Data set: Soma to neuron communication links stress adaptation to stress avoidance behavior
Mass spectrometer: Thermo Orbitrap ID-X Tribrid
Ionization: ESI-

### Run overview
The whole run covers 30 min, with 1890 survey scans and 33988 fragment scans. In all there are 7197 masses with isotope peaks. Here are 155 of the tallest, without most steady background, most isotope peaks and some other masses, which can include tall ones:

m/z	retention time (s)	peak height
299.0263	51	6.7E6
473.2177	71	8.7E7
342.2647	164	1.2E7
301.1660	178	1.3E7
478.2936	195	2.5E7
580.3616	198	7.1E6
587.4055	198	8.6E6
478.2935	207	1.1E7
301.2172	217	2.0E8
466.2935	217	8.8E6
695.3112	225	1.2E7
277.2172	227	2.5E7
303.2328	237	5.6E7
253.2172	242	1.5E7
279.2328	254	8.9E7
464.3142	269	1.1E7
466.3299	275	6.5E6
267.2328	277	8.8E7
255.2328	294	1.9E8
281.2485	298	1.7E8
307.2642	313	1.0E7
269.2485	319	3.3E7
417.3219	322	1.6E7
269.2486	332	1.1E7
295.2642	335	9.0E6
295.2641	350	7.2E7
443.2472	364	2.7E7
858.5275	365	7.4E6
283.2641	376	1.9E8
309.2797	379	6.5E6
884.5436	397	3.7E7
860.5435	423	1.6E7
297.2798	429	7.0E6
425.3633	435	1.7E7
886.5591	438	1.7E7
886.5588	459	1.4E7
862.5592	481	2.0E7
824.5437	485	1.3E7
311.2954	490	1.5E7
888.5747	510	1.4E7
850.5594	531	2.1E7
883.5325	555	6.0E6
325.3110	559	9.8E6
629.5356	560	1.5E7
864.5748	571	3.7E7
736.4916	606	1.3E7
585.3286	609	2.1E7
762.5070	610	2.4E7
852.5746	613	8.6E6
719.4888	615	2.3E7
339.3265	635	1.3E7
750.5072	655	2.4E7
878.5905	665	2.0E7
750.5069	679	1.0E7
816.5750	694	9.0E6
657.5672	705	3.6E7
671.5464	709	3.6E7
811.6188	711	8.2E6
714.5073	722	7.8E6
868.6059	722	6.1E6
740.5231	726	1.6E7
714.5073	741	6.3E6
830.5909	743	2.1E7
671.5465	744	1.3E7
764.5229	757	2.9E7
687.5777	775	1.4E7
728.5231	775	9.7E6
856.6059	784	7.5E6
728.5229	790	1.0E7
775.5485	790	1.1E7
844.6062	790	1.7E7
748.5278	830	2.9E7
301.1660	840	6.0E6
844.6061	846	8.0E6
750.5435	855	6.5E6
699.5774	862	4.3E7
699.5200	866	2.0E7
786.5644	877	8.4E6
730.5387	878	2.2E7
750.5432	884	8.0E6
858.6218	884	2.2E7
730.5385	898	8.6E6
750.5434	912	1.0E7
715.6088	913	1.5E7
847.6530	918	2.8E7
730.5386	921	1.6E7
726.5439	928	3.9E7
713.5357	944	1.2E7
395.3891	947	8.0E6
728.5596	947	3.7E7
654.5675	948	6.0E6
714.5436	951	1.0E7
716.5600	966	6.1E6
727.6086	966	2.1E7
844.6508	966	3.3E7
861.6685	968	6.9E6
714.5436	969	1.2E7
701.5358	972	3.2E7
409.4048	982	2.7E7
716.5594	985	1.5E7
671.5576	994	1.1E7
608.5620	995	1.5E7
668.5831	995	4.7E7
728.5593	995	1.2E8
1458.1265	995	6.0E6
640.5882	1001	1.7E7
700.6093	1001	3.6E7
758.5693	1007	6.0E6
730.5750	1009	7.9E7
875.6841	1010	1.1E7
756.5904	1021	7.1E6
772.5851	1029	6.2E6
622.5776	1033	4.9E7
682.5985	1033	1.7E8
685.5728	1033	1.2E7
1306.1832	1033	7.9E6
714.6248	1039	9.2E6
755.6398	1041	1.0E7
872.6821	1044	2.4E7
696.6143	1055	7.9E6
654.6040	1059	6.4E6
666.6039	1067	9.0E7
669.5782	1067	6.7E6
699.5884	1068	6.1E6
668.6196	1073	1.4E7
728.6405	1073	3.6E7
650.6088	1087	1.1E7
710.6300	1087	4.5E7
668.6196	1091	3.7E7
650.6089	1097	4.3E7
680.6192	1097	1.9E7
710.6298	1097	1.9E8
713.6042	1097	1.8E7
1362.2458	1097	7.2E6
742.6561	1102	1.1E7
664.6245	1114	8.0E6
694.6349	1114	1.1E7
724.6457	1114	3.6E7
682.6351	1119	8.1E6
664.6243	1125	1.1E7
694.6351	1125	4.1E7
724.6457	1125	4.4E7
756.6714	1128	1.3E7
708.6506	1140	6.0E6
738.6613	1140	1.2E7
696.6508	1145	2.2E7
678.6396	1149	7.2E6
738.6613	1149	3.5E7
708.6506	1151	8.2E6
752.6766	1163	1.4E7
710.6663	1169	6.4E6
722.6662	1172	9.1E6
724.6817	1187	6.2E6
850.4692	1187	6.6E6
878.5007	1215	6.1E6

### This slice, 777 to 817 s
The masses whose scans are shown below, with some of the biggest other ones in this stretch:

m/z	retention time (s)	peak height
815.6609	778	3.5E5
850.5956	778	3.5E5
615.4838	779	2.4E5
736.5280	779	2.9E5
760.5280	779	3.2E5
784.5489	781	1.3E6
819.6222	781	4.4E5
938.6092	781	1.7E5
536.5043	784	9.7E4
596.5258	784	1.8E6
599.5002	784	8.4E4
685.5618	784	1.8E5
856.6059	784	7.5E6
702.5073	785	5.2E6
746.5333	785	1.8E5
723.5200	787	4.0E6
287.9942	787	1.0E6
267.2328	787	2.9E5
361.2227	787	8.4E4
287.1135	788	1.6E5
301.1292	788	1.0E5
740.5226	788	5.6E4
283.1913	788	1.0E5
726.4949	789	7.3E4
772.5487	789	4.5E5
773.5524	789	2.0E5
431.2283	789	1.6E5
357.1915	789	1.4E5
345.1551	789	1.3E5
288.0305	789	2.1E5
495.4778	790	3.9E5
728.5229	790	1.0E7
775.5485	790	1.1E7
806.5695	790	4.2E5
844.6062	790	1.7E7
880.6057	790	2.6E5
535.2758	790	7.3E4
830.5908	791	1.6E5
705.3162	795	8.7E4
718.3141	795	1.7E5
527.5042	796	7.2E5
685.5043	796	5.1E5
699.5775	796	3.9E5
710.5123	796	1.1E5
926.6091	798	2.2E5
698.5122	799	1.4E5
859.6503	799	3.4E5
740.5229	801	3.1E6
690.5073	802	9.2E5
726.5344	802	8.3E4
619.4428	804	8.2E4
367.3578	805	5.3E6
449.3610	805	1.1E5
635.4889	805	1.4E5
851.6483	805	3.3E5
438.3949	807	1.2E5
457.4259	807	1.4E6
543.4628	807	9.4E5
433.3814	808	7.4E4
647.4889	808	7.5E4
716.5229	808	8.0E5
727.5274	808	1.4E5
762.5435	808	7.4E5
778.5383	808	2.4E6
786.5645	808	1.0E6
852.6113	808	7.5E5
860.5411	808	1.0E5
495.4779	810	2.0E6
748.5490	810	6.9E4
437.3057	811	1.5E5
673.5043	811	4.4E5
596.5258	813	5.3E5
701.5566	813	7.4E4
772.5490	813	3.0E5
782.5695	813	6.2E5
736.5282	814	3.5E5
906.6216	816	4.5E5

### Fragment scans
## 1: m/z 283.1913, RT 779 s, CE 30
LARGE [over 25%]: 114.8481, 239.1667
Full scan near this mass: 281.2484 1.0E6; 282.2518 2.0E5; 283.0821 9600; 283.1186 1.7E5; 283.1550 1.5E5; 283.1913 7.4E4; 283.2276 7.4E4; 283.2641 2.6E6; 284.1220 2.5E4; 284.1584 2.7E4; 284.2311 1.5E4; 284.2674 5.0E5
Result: Composition C16H27O4-; not identified further. This scan alone may not settle the call. The spectrum may be mixed.

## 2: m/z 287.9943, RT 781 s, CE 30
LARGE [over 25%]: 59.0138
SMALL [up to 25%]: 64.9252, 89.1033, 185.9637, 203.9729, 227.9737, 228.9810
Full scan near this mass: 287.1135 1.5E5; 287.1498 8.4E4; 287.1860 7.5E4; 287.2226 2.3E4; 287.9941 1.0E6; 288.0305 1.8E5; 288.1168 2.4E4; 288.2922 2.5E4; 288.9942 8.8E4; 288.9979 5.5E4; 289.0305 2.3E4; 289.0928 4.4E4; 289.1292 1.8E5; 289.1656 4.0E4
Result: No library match. Tentative formulas, best first: C8H8N3O5P2-, score 0.48; C6H11NO8PS-, score 0.28. Mass differences fit C2H4O2 to 227.9737.

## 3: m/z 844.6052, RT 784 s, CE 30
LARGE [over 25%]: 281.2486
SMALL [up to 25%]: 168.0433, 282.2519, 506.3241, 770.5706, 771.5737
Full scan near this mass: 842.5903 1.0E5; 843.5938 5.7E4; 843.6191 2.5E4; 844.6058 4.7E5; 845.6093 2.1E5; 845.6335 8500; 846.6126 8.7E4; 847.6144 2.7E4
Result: PC 18:1_18:1, C44H84NO8P, [M+CH3COO]-; phosphatidylcholine by its class-specific fragments.
Annotated peaks: 281.2486 C18H33O2-; 770.5706 C43H81NO8P-

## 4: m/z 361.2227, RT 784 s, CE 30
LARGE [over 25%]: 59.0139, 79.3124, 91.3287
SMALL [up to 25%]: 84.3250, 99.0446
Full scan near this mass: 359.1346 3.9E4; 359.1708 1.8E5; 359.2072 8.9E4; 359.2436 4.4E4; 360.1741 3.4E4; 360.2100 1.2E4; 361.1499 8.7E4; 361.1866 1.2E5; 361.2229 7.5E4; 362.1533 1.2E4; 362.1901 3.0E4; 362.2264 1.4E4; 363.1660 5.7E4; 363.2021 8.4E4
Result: Composition C18H33O7-; not identified further. The spectrum may be mixed.
Annotated peaks: 59.0139 C2H3O2-; 99.0446 C5H7O2-

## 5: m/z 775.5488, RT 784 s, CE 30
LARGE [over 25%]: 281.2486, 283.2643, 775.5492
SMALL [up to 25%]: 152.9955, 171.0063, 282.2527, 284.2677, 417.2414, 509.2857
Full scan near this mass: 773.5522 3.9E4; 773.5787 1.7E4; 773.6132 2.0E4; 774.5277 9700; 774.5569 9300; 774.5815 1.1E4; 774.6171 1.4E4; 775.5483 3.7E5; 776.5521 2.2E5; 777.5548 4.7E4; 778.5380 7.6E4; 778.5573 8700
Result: phosphatidylglycerol (or its isomer BMP); PG 18:0_18:1; C42H81O10P; [M-H]-.
Annotated peaks: 152.9955 C3H6O5P-; 281.2486 C18H33O2-; 283.2643 C18H35O2-; 775.5492 C42H80O10P- (precursor)

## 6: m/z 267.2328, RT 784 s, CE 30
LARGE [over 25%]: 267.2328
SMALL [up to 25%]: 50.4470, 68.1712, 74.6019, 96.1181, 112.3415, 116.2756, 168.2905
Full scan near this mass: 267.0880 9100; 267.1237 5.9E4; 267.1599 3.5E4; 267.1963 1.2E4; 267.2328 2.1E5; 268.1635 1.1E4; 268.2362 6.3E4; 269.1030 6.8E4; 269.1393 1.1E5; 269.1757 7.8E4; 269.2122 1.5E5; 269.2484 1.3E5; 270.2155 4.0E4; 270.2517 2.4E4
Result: Tentative composition C17H31O2-. This scan alone may not settle the call.

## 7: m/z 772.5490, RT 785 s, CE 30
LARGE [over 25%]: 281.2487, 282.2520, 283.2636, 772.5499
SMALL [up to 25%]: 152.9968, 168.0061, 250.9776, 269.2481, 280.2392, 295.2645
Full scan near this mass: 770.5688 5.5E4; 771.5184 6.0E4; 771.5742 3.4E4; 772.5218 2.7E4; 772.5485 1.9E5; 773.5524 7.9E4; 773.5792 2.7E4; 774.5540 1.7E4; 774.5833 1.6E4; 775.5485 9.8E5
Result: Tentative composition C42H79NO9P-.
Annotated peaks: 269.2481 C17H33O2-; 281.2487 C18H33O2-; 283.2636 C18H35O2-; 295.2645 C19H35O2-; 772.5499 C42H79NO9P- (precursor)

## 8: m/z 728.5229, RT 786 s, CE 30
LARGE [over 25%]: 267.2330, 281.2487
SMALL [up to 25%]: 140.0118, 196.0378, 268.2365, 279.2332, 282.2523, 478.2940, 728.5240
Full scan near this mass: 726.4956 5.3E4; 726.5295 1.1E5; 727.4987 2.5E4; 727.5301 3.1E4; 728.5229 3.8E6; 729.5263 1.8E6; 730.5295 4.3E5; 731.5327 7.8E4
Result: PE 17:1_18:1, C40H76NO8P, [M-H]-; phosphatidylethanolamine by its class-specific fragments.
Annotated peaks: 267.2330 C17H31O2-; 279.2332 C18H31O2-; 281.2487 C18H33O2-; 478.2940 C23H45NO7P-; 728.5240 C40H75NO8P- (precursor)

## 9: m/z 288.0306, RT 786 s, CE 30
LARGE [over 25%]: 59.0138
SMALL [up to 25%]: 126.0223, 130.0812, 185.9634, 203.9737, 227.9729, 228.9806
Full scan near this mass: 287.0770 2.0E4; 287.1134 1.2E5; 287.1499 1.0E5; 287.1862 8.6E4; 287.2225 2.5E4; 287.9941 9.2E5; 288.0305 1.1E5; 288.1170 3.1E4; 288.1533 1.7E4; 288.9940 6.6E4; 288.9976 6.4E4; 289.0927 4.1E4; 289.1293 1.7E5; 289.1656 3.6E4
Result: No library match. Tentative formulas, best first: C11H12Cl2N3O2-, score 0.54. The first would be C11H13Cl2N3O2 as [M-H]-. Assuming C11H12Cl2N3O2-: peaks explained: 227.9729 C8H4Cl2N3O-, 203.9737 C6H4Cl2N3O-, 185.9634 C6H2Cl2N3-, 59.0138 C2H3O2-. The spectrum may be mixed.

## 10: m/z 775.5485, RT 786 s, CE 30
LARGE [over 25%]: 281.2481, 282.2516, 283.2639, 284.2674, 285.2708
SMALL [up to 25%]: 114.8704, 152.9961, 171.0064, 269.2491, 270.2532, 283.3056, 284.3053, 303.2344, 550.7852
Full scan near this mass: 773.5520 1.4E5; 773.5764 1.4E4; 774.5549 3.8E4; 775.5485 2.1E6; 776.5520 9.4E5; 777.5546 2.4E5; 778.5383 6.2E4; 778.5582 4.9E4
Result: The fragments point to phosphatidylglycerol (or its isomer BMP): PG 18:0_18:1, C42H81O10P, [M-H]-. Chain lengths come from the fragments; sn-positions and double-bond positions are open.
Annotated peaks: 152.9961 C3H6O5P-; 171.0064 C3H8O6P-; 269.2491 C17H33O2-; 281.2481 C18H33O2-; 283.2639 C18H35O2-

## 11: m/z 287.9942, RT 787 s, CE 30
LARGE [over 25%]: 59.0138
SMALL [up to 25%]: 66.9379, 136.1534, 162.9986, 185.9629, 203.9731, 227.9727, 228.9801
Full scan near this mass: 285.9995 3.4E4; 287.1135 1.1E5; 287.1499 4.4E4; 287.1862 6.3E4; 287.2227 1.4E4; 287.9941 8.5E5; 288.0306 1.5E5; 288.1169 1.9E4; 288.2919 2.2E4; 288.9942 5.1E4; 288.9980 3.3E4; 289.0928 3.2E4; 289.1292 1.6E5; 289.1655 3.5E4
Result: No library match. Tentative formulas, best first: C8H8N3O5P2-, score 0.63. The first would be C8H9N3O5P2 as [M-H]-. Assuming C8H8N3O5P2-: fragments: 227.9727 C6H4N3O3P2-, 203.9731 C4H4N3O3P2-, 59.0138 C2H3O2-. Mass differences fit C2H4O2 to 227.9727.

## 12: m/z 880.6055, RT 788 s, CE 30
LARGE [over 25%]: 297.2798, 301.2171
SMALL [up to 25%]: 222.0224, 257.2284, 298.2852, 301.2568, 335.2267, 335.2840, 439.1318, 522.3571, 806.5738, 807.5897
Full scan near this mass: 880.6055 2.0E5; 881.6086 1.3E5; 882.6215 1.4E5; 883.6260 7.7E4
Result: PC 19:0_20:5, C47H84NO8P, [M+CH3COO]-; phosphatidylcholine by its class-specific fragments.
Annotated peaks: 257.2284 C19H29-; 297.2798 C19H37O2-; 301.2171 C20H29O2-; 439.1318 C24H24O6P-; 522.3571 C26H53NO7P-; 807.5897 C47H84O8P-

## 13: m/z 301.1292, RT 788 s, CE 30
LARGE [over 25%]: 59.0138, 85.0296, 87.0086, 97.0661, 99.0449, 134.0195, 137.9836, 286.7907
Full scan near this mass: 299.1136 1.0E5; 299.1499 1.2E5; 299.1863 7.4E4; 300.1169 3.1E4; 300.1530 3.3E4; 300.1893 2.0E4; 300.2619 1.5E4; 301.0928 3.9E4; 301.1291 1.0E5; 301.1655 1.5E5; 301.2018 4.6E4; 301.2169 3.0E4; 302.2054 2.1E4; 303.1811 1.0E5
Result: Composition C14H21O7-; not identified further. This scan alone may not settle the call. The spectrum may be mixed.
Annotated peaks: 59.0138 C2H3O2-; 85.0296 C4H5O2-; 87.0086 C3H3O3-; 97.0661 C6H9O-; 99.0449 C5H7O2-

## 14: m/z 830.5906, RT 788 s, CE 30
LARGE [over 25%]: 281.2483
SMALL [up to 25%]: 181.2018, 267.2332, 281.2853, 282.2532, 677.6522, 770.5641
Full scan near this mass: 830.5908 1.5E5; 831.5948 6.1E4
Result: Likely formula C44H84NO8P ([M+HCOO]-, ion C45H85NO10P-). Class: Glycerophospholipids.
Annotated peaks: 267.2332 C17H31O2-; 281.2483 C18H33O2-; 281.2853 C19H37O-

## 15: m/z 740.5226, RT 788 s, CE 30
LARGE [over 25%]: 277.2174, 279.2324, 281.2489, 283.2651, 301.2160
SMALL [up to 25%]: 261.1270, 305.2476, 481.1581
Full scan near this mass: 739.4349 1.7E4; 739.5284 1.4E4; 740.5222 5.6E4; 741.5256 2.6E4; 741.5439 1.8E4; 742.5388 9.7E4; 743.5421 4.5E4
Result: Likely formula C41H76NO8P ([M-H]-, ion C41H75NO8P-). Class: Glycerophospholipids.
Annotated peaks: 261.1270 C12H22O4P-; 277.2174 C18H29O2-; 279.2324 C18H31O2-; 281.2489 C18H33O2-; 283.2651 C18H35O2-; 305.2476 C20H33O2-

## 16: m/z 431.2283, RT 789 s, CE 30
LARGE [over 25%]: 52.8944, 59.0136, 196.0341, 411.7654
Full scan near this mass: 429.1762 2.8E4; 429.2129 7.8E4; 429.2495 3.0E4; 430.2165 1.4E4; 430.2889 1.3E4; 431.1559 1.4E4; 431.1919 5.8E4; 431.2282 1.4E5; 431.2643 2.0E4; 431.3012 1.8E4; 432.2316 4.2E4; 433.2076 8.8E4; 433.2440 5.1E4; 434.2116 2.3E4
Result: Composition C21H35O9-; not identified further. This scan alone may not settle the call. Some main peaks are unassigned, so the spectrum may be mixed.

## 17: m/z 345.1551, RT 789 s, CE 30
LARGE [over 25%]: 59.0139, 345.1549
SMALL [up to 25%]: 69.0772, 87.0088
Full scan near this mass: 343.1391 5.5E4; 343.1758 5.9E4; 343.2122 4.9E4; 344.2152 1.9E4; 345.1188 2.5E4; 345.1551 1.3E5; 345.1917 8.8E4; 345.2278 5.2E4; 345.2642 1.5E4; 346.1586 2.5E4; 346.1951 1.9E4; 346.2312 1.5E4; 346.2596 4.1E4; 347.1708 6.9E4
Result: Tentative composition C16H25O8-. The spectrum may be mixed.
Annotated peaks: 59.0139 C2H3O2-; 87.0088 C3H3O3-; 345.1549 C16H25O8- (precursor)

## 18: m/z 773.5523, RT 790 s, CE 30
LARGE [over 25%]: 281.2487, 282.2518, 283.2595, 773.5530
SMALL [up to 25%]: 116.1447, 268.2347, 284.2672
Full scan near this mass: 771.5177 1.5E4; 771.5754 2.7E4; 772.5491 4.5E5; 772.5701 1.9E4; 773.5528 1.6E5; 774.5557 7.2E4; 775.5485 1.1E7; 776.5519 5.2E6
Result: Tentative composition C42H79NO9P-. What was isolated is the M+1 isotope of that ion.

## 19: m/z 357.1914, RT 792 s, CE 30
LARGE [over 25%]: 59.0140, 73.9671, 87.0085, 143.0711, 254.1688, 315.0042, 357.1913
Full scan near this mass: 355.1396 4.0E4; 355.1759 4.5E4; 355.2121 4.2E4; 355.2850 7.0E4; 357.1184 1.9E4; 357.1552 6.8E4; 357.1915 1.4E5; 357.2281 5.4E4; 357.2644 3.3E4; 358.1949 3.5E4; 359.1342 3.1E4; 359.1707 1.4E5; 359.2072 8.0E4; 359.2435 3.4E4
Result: Composition C18H29O7-; not identified further.
Annotated peaks: 59.0140 C2H3O2-; 87.0085 C3H3O3-; 143.0711 C7H11O3-; 357.1913 C18H29O7- (precursor)

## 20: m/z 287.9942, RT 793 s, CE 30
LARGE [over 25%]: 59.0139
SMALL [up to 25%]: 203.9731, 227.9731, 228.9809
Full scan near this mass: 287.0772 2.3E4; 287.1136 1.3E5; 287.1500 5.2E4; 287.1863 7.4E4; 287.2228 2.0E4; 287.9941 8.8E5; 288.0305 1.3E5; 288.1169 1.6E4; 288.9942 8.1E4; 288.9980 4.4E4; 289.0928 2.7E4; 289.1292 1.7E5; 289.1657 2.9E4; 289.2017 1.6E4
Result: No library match. Tentative formulas, best first: C8H8N3O5P2-, score 0.68; C6H11NO8PS-, score 0.17. The first would be C8H9N3O5P2 as [M-H]-. Assuming C8H8N3O5P2-: assigned ions: 227.9731 C6H4N3O3P2-, 203.9731 C4H4N3O3P2-, 59.0139 C2H3O2-. Mass differences fit C2H4O2 to 227.9731.

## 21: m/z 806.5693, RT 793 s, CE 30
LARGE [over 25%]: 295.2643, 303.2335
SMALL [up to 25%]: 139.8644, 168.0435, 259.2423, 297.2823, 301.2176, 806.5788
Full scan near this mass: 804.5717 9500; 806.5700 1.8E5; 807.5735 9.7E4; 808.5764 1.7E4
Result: Elutes with scan 3, and together they fit one molecule, C44H84NO8P, as [M+CH3COO]- there and [M+Na-2H]- here. Going by this scan only: Probably PC 38:5, C46H82NO8P, as [M-H]-.
Annotated peaks: 168.0435 C4H11NO4P-; 259.2423 C19H31-; 295.2643 C19H35O2-; 301.2176 C20H29O2-; 303.2335 C20H31O2-; 806.5788 C46H81NO8P- (precursor)

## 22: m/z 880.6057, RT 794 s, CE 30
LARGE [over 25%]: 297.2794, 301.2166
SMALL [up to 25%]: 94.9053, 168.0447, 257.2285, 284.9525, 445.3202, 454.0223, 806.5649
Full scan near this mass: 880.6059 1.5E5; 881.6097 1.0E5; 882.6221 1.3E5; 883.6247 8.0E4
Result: Likely formula C47H84NO8P ([M+CH3COO]-, ion C49H87NO10P-). Class: Glycerophospholipids.
Annotated peaks: 168.0447 C11H6NO-; 297.2794 C19H37O2-; 301.2166 C20H29O2-

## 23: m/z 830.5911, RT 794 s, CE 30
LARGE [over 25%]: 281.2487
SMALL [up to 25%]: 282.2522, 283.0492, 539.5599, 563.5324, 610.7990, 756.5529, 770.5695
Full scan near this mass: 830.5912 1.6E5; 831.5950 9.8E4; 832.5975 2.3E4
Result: phosphatidylcholine; PC 18:1_18:1; C44H84NO8P; [M+HCOO]-. Chain lengths come from the fragments; sn-positions and double-bond positions are open.
Annotated peaks: 281.2487 C18H33O2-; 770.5695 C43H81NO8P-

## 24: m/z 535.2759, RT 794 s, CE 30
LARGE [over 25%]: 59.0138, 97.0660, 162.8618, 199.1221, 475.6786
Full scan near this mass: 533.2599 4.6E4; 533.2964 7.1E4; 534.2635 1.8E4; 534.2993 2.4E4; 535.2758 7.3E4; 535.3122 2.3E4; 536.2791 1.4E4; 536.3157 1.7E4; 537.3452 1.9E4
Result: Tentative composition C25H43O12-. This ion alone may not settle the call.
Annotated peaks: 59.0138 C2H3O2-; 97.0660 C6H9O-

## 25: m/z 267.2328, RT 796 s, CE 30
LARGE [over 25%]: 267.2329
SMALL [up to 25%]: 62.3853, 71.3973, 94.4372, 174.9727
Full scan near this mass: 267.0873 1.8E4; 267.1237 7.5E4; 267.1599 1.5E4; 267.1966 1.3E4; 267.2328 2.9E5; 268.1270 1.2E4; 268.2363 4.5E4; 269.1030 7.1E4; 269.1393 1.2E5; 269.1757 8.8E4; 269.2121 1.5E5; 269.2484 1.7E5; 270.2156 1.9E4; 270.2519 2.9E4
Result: Tentative composition C17H31O2-. This scan alone may not settle the call.

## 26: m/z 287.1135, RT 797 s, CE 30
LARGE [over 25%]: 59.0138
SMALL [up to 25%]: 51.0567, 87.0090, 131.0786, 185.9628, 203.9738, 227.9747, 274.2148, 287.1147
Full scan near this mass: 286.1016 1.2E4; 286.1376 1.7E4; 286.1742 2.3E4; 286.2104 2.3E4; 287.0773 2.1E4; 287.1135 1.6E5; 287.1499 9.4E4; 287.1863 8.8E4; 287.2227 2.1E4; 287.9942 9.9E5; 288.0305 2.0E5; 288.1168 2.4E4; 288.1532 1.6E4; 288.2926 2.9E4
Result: Tentative composition C13H19O7-. The spectrum may be mixed.
Annotated peaks: 59.0138 C2H3O2-; 87.0090 C3H3O3-; 287.1147 C13H19O7- (precursor)

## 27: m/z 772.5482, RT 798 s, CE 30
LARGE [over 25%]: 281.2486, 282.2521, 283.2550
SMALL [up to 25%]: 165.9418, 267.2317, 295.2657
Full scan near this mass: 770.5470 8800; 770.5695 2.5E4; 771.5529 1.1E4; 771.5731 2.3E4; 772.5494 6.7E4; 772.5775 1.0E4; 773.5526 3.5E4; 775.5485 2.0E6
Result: Tentative composition C42H79NO9P-.

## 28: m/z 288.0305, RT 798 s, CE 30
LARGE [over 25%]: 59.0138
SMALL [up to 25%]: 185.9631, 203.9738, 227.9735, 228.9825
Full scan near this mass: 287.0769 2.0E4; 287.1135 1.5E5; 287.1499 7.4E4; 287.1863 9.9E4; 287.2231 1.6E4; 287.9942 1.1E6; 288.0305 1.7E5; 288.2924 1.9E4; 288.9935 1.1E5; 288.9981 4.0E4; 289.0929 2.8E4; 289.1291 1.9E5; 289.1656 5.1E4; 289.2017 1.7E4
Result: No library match. Tentative formulas, best first: C11H12Cl2N3O2-, score 0.57. The first would be C11H13Cl2N3O2 as [M-H]-. Assuming C11H12Cl2N3O2-: fragment formulas: 227.9735 C8H4Cl2N3O-, 203.9738 C6H4Cl2N3O-, 185.9631 C6H2Cl2N3-, 59.0138 C2H3O2-. The spectrum may be mixed.

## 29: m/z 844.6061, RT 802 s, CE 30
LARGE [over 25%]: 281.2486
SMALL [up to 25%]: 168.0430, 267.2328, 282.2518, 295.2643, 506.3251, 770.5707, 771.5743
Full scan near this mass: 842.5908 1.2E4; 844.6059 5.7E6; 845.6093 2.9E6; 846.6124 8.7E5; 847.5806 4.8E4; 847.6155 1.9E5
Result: PC 18:1_18:1, C44H84NO8P, [M+CH3COO]-; phosphatidylcholine by its class-specific fragments.
Annotated peaks: 267.2328 C17H31O2-; 281.2486 C18H33O2-; 295.2643 C19H35O2-; 506.3251 C25H49NO7P-; 770.5707 C43H81NO8P-

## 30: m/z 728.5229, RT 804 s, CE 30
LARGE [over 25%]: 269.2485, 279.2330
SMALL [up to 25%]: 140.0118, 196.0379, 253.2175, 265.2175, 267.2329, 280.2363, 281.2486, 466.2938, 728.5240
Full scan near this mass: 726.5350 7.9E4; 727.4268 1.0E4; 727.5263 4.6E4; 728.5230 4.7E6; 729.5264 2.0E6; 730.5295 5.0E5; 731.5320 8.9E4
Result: PE 17:0_18:2, C40H76NO8P, [M-H]-; phosphatidylethanolamine by its class-specific fragments. Chain lengths come from the fragments; sn-positions and double-bond positions are open.
Annotated peaks: 140.0118 C2H7NO4P-; 267.2329 C17H31O2-; 269.2485 C17H33O2-; 279.2330 C18H31O2-; 281.2486 C18H33O2-; 466.2938 C22H45NO7P-; 728.5240 C40H75NO8P- (precursor)

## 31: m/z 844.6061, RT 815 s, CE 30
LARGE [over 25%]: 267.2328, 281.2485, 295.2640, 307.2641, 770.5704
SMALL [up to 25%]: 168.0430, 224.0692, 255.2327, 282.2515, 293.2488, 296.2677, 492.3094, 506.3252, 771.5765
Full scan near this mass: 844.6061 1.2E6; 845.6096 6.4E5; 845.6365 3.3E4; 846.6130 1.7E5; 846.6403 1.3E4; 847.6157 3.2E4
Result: Lipid: PC 36:2 (C44H84NO8P, [M+CH3COO]-).
Annotated peaks: 168.0430 C4H11NO4P-; 224.0692 C7H15NO5P-; 255.2327 C16H31O2-; 267.2328 C17H31O2-; 281.2485 C18H33O2-; 295.2640 C19H35O2-; 307.2641 C20H35O2-; 492.3094 C24H47NO7P-; 506.3252 C25H49NO7P-; 770.5704 C43H81NO8P-

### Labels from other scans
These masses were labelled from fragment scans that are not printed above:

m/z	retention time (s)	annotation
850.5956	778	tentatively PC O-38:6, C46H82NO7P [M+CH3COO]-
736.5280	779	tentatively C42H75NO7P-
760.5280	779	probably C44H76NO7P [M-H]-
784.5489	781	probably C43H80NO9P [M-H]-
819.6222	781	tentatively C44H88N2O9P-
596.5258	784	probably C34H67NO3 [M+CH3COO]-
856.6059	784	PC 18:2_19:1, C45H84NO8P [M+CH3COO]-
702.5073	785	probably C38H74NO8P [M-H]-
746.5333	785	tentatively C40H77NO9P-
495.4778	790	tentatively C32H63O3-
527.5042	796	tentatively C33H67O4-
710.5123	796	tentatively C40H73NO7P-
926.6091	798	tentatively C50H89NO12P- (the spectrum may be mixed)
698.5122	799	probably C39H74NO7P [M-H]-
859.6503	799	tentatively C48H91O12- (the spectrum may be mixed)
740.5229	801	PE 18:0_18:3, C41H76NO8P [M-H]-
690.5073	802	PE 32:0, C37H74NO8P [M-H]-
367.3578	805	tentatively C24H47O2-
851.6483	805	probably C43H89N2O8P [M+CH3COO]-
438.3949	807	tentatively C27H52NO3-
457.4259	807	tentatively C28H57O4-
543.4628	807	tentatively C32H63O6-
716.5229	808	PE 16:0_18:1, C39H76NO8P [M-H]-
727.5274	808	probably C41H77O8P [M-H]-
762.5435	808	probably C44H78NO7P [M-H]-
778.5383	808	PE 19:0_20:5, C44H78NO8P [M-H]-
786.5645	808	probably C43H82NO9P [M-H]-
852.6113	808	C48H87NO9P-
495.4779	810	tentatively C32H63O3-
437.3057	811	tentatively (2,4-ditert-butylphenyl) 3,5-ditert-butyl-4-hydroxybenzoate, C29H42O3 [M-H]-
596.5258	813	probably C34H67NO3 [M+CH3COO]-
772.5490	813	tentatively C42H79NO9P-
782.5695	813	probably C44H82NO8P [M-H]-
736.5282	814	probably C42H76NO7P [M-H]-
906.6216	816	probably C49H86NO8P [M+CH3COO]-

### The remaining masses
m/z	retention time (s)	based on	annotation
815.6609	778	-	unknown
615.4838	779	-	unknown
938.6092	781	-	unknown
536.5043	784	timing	probably [M-H]- of the molecule that gives 596.5258 (C34H67NO3)
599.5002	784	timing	probably [M+NO3]- of the molecule that gives 596.5258 (C34H67NO3)
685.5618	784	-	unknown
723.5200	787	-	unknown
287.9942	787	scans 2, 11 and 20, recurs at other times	unknown (perhaps background, or a peak's tail)
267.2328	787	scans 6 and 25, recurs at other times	tentatively C17H31O2- (perhaps background, or a peak's tail)
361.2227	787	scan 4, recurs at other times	C18H33O7- (the spectrum may be mixed) (perhaps background, or a peak's tail)
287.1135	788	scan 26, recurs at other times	tentatively C13H19O7- (the spectrum may be mixed) (perhaps background, or a peak's tail)
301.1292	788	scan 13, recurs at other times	probably C14H21O7- (the spectrum may be mixed) (perhaps background, or a peak's tail)
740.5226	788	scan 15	probably C41H76NO8P [M-H]-
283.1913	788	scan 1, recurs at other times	probably C16H27O4- (the spectrum may be mixed) (perhaps background, or a peak's tail)
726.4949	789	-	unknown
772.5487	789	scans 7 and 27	tentatively C42H79NO9P-
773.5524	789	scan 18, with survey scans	probably an isotope peak of 772.5487
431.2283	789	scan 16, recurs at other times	probably C21H35O9- (the spectrum may be mixed) (perhaps background, or a peak's tail)
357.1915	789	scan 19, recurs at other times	C18H29O7- (perhaps background, or a peak's tail)
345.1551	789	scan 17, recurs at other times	tentatively C16H25O8- (the spectrum may be mixed) (perhaps background, or a peak's tail)
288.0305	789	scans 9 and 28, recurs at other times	unknown (perhaps background, or a peak's tail)
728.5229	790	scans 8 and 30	PE 17:1_18:1, C40H76NO8P [M-H]-
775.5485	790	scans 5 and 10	PG 18:0_18:1 or its isomer BMP, C42H81O10P [M-H]-
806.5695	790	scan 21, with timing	likely PC 38:5, C46H82NO8P [M-H]-, though it may just be [M+Na-2H]- of the molecule that gives 844.6062 (PC 18:1_18:1)
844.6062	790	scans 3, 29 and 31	PC 18:1_18:1, C44H84NO8P [M+CH3COO]-
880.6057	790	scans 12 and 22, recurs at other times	PC 19:0_20:5, C47H84NO8P [M+CH3COO]- (perhaps background, or a peak's tail)
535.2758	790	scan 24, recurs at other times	tentatively C25H43O12- (perhaps background, or a peak's tail)
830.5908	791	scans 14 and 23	PC 18:1_18:1, C44H84NO8P [M+HCOO]-
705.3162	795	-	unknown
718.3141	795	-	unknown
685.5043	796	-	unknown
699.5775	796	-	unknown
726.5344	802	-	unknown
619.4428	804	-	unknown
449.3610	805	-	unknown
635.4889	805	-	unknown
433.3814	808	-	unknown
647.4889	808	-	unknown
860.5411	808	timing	probably [M-H+CH3COONa]- of the molecule that gives 778.5383 (PE 19:0_20:5)
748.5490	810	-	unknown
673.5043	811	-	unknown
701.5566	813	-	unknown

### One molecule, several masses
- At 784 s, 3 masses probably come from one molecule, C34H67NO3: 596.5258 [M+CH3COO]-, 536.5043 [M-H]- and 599.5002 [M+NO3]-.
- At 808 s, 2 masses probably come from one molecule, PE 19:0_20:5 (C44H78NO8P): 778.5383 [M-H]- and 860.5411 [M-H+CH3COONa]-.